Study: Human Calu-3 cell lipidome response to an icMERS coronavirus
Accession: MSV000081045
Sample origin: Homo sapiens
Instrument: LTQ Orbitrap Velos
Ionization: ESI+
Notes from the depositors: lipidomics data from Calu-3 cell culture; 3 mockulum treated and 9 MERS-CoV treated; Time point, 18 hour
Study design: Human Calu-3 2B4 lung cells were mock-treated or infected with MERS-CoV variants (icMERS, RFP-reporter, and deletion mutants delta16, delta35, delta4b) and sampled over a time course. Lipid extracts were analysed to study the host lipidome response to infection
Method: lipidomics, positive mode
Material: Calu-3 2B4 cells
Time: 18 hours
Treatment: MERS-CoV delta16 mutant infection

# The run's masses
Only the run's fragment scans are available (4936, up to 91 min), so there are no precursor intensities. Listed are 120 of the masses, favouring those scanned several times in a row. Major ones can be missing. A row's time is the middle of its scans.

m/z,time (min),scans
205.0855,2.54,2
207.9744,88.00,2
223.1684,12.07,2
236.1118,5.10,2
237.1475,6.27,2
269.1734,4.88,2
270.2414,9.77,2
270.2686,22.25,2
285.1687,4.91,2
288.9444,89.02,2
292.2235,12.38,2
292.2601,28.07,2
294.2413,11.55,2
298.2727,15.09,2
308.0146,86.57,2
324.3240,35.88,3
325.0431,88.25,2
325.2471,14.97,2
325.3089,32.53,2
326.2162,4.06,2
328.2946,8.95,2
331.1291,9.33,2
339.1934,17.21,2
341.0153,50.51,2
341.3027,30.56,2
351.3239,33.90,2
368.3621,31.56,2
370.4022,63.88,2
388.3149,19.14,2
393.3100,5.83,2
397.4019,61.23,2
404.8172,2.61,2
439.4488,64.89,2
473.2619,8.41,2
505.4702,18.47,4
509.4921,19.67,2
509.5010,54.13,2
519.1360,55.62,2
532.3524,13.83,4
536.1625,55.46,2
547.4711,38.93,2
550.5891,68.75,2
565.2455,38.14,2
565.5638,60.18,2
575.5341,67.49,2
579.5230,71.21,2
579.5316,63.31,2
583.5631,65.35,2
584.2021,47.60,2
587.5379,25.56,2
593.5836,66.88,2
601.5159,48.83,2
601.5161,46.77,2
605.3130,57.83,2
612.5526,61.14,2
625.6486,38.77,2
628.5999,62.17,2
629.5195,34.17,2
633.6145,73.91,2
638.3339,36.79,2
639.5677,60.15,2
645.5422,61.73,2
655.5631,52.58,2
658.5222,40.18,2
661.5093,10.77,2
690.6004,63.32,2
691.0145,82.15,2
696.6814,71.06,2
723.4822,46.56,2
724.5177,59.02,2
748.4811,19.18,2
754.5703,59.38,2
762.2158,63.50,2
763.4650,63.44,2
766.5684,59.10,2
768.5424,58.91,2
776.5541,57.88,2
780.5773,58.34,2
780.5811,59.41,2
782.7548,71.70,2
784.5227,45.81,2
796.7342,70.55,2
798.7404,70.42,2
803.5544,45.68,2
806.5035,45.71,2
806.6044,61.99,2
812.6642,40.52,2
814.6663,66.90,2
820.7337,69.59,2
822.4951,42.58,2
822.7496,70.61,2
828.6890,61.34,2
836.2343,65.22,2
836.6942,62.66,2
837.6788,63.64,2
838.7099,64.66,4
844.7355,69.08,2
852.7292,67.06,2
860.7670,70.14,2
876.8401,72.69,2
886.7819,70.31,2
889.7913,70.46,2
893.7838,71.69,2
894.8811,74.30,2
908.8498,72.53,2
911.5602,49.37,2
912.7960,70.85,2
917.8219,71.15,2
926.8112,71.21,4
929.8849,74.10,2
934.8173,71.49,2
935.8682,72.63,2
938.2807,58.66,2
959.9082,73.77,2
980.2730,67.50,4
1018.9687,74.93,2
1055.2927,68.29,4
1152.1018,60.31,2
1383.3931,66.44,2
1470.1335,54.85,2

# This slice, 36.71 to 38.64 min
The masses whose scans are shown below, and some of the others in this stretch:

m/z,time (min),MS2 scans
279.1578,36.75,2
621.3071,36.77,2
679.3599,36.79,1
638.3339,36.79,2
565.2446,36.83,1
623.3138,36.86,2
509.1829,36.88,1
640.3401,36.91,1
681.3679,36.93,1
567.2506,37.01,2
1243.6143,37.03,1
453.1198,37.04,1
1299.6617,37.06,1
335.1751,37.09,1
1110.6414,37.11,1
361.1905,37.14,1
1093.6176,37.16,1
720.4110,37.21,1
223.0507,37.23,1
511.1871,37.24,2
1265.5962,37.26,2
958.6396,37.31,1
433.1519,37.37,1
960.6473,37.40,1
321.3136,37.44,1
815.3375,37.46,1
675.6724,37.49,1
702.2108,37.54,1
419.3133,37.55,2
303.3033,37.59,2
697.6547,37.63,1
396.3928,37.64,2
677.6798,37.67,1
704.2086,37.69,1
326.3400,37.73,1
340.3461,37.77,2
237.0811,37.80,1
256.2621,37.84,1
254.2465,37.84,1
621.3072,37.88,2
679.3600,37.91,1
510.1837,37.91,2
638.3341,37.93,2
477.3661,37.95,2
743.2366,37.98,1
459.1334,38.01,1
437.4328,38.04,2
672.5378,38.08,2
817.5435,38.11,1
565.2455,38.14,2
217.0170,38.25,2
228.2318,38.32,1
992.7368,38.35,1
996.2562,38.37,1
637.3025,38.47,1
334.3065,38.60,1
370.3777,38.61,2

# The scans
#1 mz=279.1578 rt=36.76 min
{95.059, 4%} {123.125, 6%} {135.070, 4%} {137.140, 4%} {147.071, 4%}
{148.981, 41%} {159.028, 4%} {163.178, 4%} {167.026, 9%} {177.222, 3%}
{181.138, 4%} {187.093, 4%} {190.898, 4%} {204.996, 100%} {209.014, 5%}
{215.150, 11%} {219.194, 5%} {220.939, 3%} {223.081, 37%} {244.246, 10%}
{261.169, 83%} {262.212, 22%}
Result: Composition C16H23O4+; not identified further. This scan alone may not settle the call. Some main peaks are unassigned, so the spectrum may be mixed.

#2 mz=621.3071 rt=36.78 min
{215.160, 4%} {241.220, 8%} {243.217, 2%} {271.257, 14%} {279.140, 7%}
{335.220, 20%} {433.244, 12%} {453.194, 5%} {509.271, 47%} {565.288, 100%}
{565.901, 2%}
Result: Composition C33H51O7P2+; not identified further. This scan alone may not settle the call.

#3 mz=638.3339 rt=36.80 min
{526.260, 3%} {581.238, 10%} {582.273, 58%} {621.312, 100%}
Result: Tentative composition C33H54NO7P2+. Another ion of the same compound would help confirm this.
Peaks: m/z 582.273 C29H46NO7P2+ (C4H8 lost); m/z 621.312 C33H51O7P2+ (NH3 lost)

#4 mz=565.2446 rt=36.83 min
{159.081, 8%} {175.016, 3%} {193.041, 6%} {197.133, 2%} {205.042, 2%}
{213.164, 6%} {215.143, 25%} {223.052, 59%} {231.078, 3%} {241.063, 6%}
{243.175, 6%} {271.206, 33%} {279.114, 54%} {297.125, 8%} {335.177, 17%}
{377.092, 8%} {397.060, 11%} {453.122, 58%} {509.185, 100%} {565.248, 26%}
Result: Tentative composition C29H43O7P2+.
Peaks: m/z 159.081 C11H11O+; m/z 213.164 C16H21+; m/z 215.143 C15H19O+; m/z 223.052 C11H12O3P+; m/z 241.063 C11H14O4P+; m/z 243.175 C17H23O+; m/z 271.206 C19H27O+; m/z 279.114 C15H20O3P+; m/z 297.125 C15H22O4P+; m/z 335.177 C19H28O3P+; m/z 377.092 C15H23O7P2+ (C14H20 lost); m/z 397.060 C17H19O7P2+ (C12H24 lost); m/z 453.122 C21H27O7P2+ (C8H16 lost); m/z 509.185 C25H35O7P2+ (C4H8 lost); m/z 565.248 C29H43O7P2+ (precursor)

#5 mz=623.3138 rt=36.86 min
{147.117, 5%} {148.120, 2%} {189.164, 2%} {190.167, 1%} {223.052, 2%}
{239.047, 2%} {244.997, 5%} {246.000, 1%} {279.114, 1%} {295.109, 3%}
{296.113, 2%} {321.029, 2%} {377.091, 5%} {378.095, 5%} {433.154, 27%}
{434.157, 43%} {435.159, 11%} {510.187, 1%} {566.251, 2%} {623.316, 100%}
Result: Tentative composition C33H51O7P2+. What was isolated is the M+2 isotope of that ion.

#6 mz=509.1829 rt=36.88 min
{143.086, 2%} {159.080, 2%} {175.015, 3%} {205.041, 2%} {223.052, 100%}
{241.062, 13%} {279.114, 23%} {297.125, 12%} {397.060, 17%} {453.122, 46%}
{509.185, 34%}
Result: Likely metal adduct ion.

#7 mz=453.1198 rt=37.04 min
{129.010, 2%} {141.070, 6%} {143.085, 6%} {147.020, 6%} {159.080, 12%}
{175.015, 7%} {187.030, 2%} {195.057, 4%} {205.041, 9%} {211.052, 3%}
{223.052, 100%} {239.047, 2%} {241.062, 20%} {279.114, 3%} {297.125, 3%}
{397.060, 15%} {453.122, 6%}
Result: Neutral losses: C4H8 to 397.060. By mass alone: 143.085 C11H11+, 141.070 C11H9+. Ranked ion formulas (unconfirmed): C21H27O7P2+, score 0.16. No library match.

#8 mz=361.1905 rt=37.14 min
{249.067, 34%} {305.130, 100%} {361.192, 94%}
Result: Tentative composition C21H30O3P+. Class: Benzene and substituted derivatives.
Peaks: m/z 249.067 C13H14O3P+ (C8H16 lost); m/z 305.130 C17H22O3P+ (C4H8 lost); m/z 361.192 C21H30O3P+ (precursor)
Structure candidates for C21H29O3P [M+H]+, most likely first: 19% CC(C)(C)c1ccc(OP(C)(=O)Oc2ccc(C(C)(C)C)cc2)cc1; 3% CC(C)(C)c1ccccc1OP(C)(=O)Oc1ccccc1C(C)(C)C (in silico); 78% not listed

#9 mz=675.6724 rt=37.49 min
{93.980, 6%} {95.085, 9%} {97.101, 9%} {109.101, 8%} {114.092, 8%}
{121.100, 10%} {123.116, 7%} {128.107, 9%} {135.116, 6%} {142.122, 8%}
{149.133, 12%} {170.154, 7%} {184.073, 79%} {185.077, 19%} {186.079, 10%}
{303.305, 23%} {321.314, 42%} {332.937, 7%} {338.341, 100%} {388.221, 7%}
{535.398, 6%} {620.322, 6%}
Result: The ion at 338.341 would be the monomer if this is a proton-bound dimer. By mass alone: 170.154 C10H20NO+, 149.133 C11H17+, 135.116 C10H15+, 123.116 C9H15+, 121.100 C9H13+, 109.101 C8H13+, 97.101 C7H13+, 95.085 C7H11+. Formula: undetermined. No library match.

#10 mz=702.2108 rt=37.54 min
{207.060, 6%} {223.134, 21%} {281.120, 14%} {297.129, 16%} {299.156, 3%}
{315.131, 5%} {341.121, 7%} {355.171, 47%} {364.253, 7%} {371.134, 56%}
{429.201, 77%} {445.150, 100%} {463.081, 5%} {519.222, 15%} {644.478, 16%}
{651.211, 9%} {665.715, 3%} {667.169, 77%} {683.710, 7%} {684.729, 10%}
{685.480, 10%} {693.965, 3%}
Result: Likely siloxane background ion. This scan alone may not settle the call.

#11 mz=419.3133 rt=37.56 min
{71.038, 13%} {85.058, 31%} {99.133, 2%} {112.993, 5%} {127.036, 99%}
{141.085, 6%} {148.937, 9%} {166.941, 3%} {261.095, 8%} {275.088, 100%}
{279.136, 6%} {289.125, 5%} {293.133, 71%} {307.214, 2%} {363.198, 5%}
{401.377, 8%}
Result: Composition C26H43O4+; not identified further. This scan alone may not settle the call. Some main peaks are unassigned, so the spectrum may be mixed.

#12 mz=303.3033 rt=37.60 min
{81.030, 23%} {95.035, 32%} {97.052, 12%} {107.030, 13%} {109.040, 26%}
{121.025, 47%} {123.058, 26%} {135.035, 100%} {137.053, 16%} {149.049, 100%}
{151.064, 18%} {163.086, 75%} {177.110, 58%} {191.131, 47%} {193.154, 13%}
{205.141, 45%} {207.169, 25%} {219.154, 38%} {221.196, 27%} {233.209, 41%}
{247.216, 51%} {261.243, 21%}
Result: Composition C22H39+; not identified further. This scan alone may not settle the call. Some main peaks are unassigned, so the spectrum may be mixed.

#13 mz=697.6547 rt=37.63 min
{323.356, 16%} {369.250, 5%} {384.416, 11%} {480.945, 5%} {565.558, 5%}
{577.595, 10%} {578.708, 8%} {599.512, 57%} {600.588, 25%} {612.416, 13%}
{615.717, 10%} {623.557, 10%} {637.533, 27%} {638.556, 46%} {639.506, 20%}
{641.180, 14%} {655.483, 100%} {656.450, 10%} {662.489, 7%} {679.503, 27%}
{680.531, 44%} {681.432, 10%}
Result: Composition C44H86N2NaO2+; not identified further. Another ion of the same compound would help confirm this. Some main peaks are unassigned, so the spectrum may be mixed.

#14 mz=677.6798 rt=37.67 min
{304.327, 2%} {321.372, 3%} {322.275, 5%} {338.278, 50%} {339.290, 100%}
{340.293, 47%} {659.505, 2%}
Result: Tentative composition C44H87N2O2+. What was isolated is the M+2 isotope of that ion.

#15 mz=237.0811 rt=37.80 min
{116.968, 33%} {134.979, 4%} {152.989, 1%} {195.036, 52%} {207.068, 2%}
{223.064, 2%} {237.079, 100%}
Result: Likely inorganic or metal-containing ion.

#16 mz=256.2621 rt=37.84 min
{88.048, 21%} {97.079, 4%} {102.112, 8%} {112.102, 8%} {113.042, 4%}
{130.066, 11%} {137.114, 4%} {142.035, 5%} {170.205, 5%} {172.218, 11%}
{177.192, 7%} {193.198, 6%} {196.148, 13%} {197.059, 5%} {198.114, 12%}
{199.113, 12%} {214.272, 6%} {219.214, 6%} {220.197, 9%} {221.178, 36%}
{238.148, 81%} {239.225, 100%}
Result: Tentative composition C16H34NO+. Some main peaks are unassigned, so the spectrum may be mixed.

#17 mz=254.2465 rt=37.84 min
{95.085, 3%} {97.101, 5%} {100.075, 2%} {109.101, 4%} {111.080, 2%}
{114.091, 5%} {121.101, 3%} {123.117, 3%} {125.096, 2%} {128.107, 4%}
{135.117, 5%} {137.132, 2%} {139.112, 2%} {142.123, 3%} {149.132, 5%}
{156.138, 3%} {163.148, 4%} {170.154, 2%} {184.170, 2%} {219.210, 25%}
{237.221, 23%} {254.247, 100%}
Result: A weak lead: FA 16:1 amide, C16H31NO, [M+H]+.
Peaks: m/z 95.085 C7H11+ (C9H21NO lost); m/z 97.101 C7H13+ (C9H19NO lost); m/z 100.075 C5H10NO+ (C11H22 lost); m/z 109.101 C8H13+ (C8H19NO lost); m/z 111.080 C7H11O+ (C9H21N lost); m/z 114.091 C6H12NO+ (C10H20 lost); m/z 121.101 C9H13+; m/z 123.117 C9H15+ (C7H17NO lost); m/z 125.096 C8H13O+ (C8H19N lost); m/z 128.107 C7H14NO+ (C9H18 lost); m/z 135.117 C10H15+; m/z 137.132 C10H17+ (C6H15NO lost); m/z 139.112 C9H15O+ (C7H17N lost); m/z 142.123 C8H16NO+ (C8H16 lost); m/z 156.138 C9H18NO+ (C7H14 lost); m/z 170.154 C10H20NO+ (C6H12 lost); m/z 184.170 C11H22NO+ (C5H10 lost); m/z 219.210 C16H27+ (H2O + NH3 lost); m/z 237.221 C16H29O+ (NH3 lost); m/z 254.247 C16H32NO+ (precursor)

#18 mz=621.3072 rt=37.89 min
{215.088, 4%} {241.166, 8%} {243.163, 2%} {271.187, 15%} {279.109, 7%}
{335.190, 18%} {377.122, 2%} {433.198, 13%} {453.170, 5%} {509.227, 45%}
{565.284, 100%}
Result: Ion C33H51O7P2+, likely [M+H]+ of C33H50O7P2; structure open. This scan alone may not settle the call.
Peaks: m/z 335.190 C16H33O3P2+; m/z 565.284 C30H47O6P2+ (C3H4O lost)
Structure candidates for C33H50O7P2 [M+H]+, most likely first: 29% CC(C)(C)c1ccc(OP2OCC3(CO2)COP(=O)(Oc2ccc(C(C)(C)C)cc2C(C)(C)C)OC3)c(C(C)(C)C)c1; 3% CC(C)(C)c1ccc(OP2(=O)OCC3(CO2)COP(=O)(c2ccc(C(C)(C)C)cc2C(C)(C)C)OC3)c(C(C)(C)C)c1 (in silico); 68% not listed

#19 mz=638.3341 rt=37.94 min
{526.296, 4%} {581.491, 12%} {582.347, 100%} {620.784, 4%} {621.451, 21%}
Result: Tentative composition C33H54NO7P2+. Another ion of the same compound would help confirm this.
Peaks: m/z 582.347 C31H54NO5P2+ (C2O2 lost)

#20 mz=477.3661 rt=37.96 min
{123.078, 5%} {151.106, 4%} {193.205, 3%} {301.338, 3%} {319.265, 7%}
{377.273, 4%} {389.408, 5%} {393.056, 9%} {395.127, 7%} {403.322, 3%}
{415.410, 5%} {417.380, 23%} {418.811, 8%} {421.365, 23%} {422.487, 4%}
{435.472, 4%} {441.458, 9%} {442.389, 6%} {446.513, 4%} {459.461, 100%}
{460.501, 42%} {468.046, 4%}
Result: Tentative composition C28H49N2O4+. This scan alone may not settle the call.

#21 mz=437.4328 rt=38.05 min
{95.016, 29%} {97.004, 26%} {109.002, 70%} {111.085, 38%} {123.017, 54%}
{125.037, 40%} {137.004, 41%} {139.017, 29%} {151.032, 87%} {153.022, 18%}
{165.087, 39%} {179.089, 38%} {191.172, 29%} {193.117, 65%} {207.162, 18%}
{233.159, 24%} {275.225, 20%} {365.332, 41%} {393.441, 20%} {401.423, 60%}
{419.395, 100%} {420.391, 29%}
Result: Composition C29H57O2+; not identified further. This scan alone may not settle the call. Some main peaks are unassigned, so the spectrum may be mixed.

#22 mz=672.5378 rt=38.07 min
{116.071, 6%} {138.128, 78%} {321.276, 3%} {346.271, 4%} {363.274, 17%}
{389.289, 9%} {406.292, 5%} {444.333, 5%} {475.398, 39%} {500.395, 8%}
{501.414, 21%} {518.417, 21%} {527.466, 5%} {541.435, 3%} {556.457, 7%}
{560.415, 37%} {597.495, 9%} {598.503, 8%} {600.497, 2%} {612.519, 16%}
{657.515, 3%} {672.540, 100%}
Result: Neutral losses: C2H4O2 to 612.519. Ranked ion formulas (unconfirmed): C38H74NO8+, score 0.82. Top candidate: [M+H]+ of C38H73NO8. If C38H74NO8+: assigned product ions: 612.519 C36H70NO6+, 598.503 C35H68NO6+, 560.415 C30H58NO8+, 556.457 C32H62NO6+, 527.466 C32H63O5+, 501.414 C29H57O6+, 500.395 C28H54NO6+, 475.398 C27H55O6+, 444.333 C24H46NO6+, 389.289 C21H41O6+, 363.274 C19H39O6+, 138.128 C9H16N+, 116.071 C5H10NO2+. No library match.

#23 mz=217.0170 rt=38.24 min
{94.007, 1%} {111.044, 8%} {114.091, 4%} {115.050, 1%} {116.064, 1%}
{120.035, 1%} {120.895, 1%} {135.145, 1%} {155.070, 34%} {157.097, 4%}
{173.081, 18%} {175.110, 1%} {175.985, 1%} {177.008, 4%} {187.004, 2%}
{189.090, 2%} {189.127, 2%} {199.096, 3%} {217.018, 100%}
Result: By mass alone: 111.044 C6H7O2+. Formula: undetermined. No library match.

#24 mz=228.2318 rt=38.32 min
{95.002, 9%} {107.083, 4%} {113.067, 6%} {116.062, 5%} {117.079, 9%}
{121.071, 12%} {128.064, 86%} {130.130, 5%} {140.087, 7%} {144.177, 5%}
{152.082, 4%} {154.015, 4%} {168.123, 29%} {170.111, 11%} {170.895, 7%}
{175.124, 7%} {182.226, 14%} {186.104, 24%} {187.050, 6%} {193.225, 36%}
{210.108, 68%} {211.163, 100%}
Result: Tentative composition C14H30NO+. This scan alone may not settle the call. Some main peaks are unassigned, so the spectrum may be mixed.

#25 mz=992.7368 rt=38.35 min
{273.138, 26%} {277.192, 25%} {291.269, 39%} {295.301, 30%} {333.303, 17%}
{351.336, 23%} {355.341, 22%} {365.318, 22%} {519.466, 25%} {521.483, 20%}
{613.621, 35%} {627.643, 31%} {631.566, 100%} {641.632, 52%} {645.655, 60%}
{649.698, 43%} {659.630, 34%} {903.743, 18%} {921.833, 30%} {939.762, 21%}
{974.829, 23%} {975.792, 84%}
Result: Tentative composition C57H102NO12+. This scan alone may not settle the call.

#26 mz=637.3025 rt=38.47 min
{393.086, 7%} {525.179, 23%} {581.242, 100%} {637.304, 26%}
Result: Neutral losses: C4H8 to 581.242. Ranked ion formulas (unconfirmed): C29H49O15+, score 0.62. Top candidate: [M+H]+ of C29H48O15. If C29H49O15+: peaks explained: 581.242 C25H41O15+, 525.179 C21H33O15+, 393.086 C11H21O15+. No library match.

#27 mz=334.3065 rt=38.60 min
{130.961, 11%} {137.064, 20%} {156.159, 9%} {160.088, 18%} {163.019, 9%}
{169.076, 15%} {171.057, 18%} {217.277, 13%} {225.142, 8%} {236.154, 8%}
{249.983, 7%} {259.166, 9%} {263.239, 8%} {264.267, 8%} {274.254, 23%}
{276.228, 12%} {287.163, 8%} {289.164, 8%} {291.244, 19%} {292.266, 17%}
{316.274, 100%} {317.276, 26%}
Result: Tentative composition C20H41NNaO+. Another ion of the same compound would help confirm this.

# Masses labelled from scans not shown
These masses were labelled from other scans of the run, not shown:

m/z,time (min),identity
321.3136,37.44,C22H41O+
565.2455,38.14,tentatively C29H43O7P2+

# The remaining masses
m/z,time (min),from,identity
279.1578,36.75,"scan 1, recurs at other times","probably C16H23O4+ (the spectrum may be mixed) (perhaps background, or a peak's tail)"
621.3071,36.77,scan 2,probably C33H51O7P2+
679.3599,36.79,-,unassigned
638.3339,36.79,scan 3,tentatively C33H54NO7P2+
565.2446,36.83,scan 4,tentatively C29H43O7P2+
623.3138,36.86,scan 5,perhaps an isotope peak of C33H51O7P2+
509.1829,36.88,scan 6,probably a metal adduct ion
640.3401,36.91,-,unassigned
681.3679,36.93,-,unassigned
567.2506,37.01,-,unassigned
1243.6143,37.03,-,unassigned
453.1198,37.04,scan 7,unassigned
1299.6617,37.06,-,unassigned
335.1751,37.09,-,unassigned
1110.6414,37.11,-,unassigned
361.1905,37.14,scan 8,tentatively C21H30O3P+
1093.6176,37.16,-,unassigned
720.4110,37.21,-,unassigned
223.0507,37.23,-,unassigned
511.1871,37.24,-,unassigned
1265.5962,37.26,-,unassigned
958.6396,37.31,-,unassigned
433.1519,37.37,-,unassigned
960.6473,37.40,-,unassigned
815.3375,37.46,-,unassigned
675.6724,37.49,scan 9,unassigned
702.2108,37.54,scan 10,probably a siloxane background ion
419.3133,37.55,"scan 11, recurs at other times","probably C26H43O4+ (the spectrum may be mixed) (perhaps background, or a peak's tail)"
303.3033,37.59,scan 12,probably C22H39+ (the spectrum may be mixed)
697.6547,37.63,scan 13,probably C44H86N2NaO2+ (the spectrum may be mixed)
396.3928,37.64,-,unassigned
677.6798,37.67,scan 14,perhaps an isotope peak of C44H87N2O2+
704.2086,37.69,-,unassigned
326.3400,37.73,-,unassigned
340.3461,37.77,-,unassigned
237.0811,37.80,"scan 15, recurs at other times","probably an inorganic or metal-containing ion (perhaps background, or a peak's tail)"
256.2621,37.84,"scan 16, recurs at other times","tentatively C16H34NO+ (the spectrum may be mixed) (perhaps background, or a peak's tail)"
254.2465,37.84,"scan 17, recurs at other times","tentatively FA 16:1 amide, C16H31NO [M+H]+ (perhaps background, or a peak's tail)"
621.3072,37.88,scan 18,probably C33H50O7P2 [M+H]+
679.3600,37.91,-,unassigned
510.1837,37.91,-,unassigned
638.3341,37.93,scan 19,tentatively C33H54NO7P2+
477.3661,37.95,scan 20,tentatively C28H49N2O4+
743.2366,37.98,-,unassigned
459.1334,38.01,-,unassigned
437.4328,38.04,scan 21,probably C29H57O2+ (the spectrum may be mixed)
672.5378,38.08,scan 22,unassigned
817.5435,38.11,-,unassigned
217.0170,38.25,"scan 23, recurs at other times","unassigned (perhaps background, or a peak's tail)"
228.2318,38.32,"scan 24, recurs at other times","tentatively C14H30NO+ (the spectrum may be mixed) (perhaps background, or a peak's tail)"
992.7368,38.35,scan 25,tentatively C57H102NO12+
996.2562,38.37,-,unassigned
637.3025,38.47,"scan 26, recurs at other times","unassigned (perhaps background, or a peak's tail)"
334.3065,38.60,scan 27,tentatively C20H41NNaO+
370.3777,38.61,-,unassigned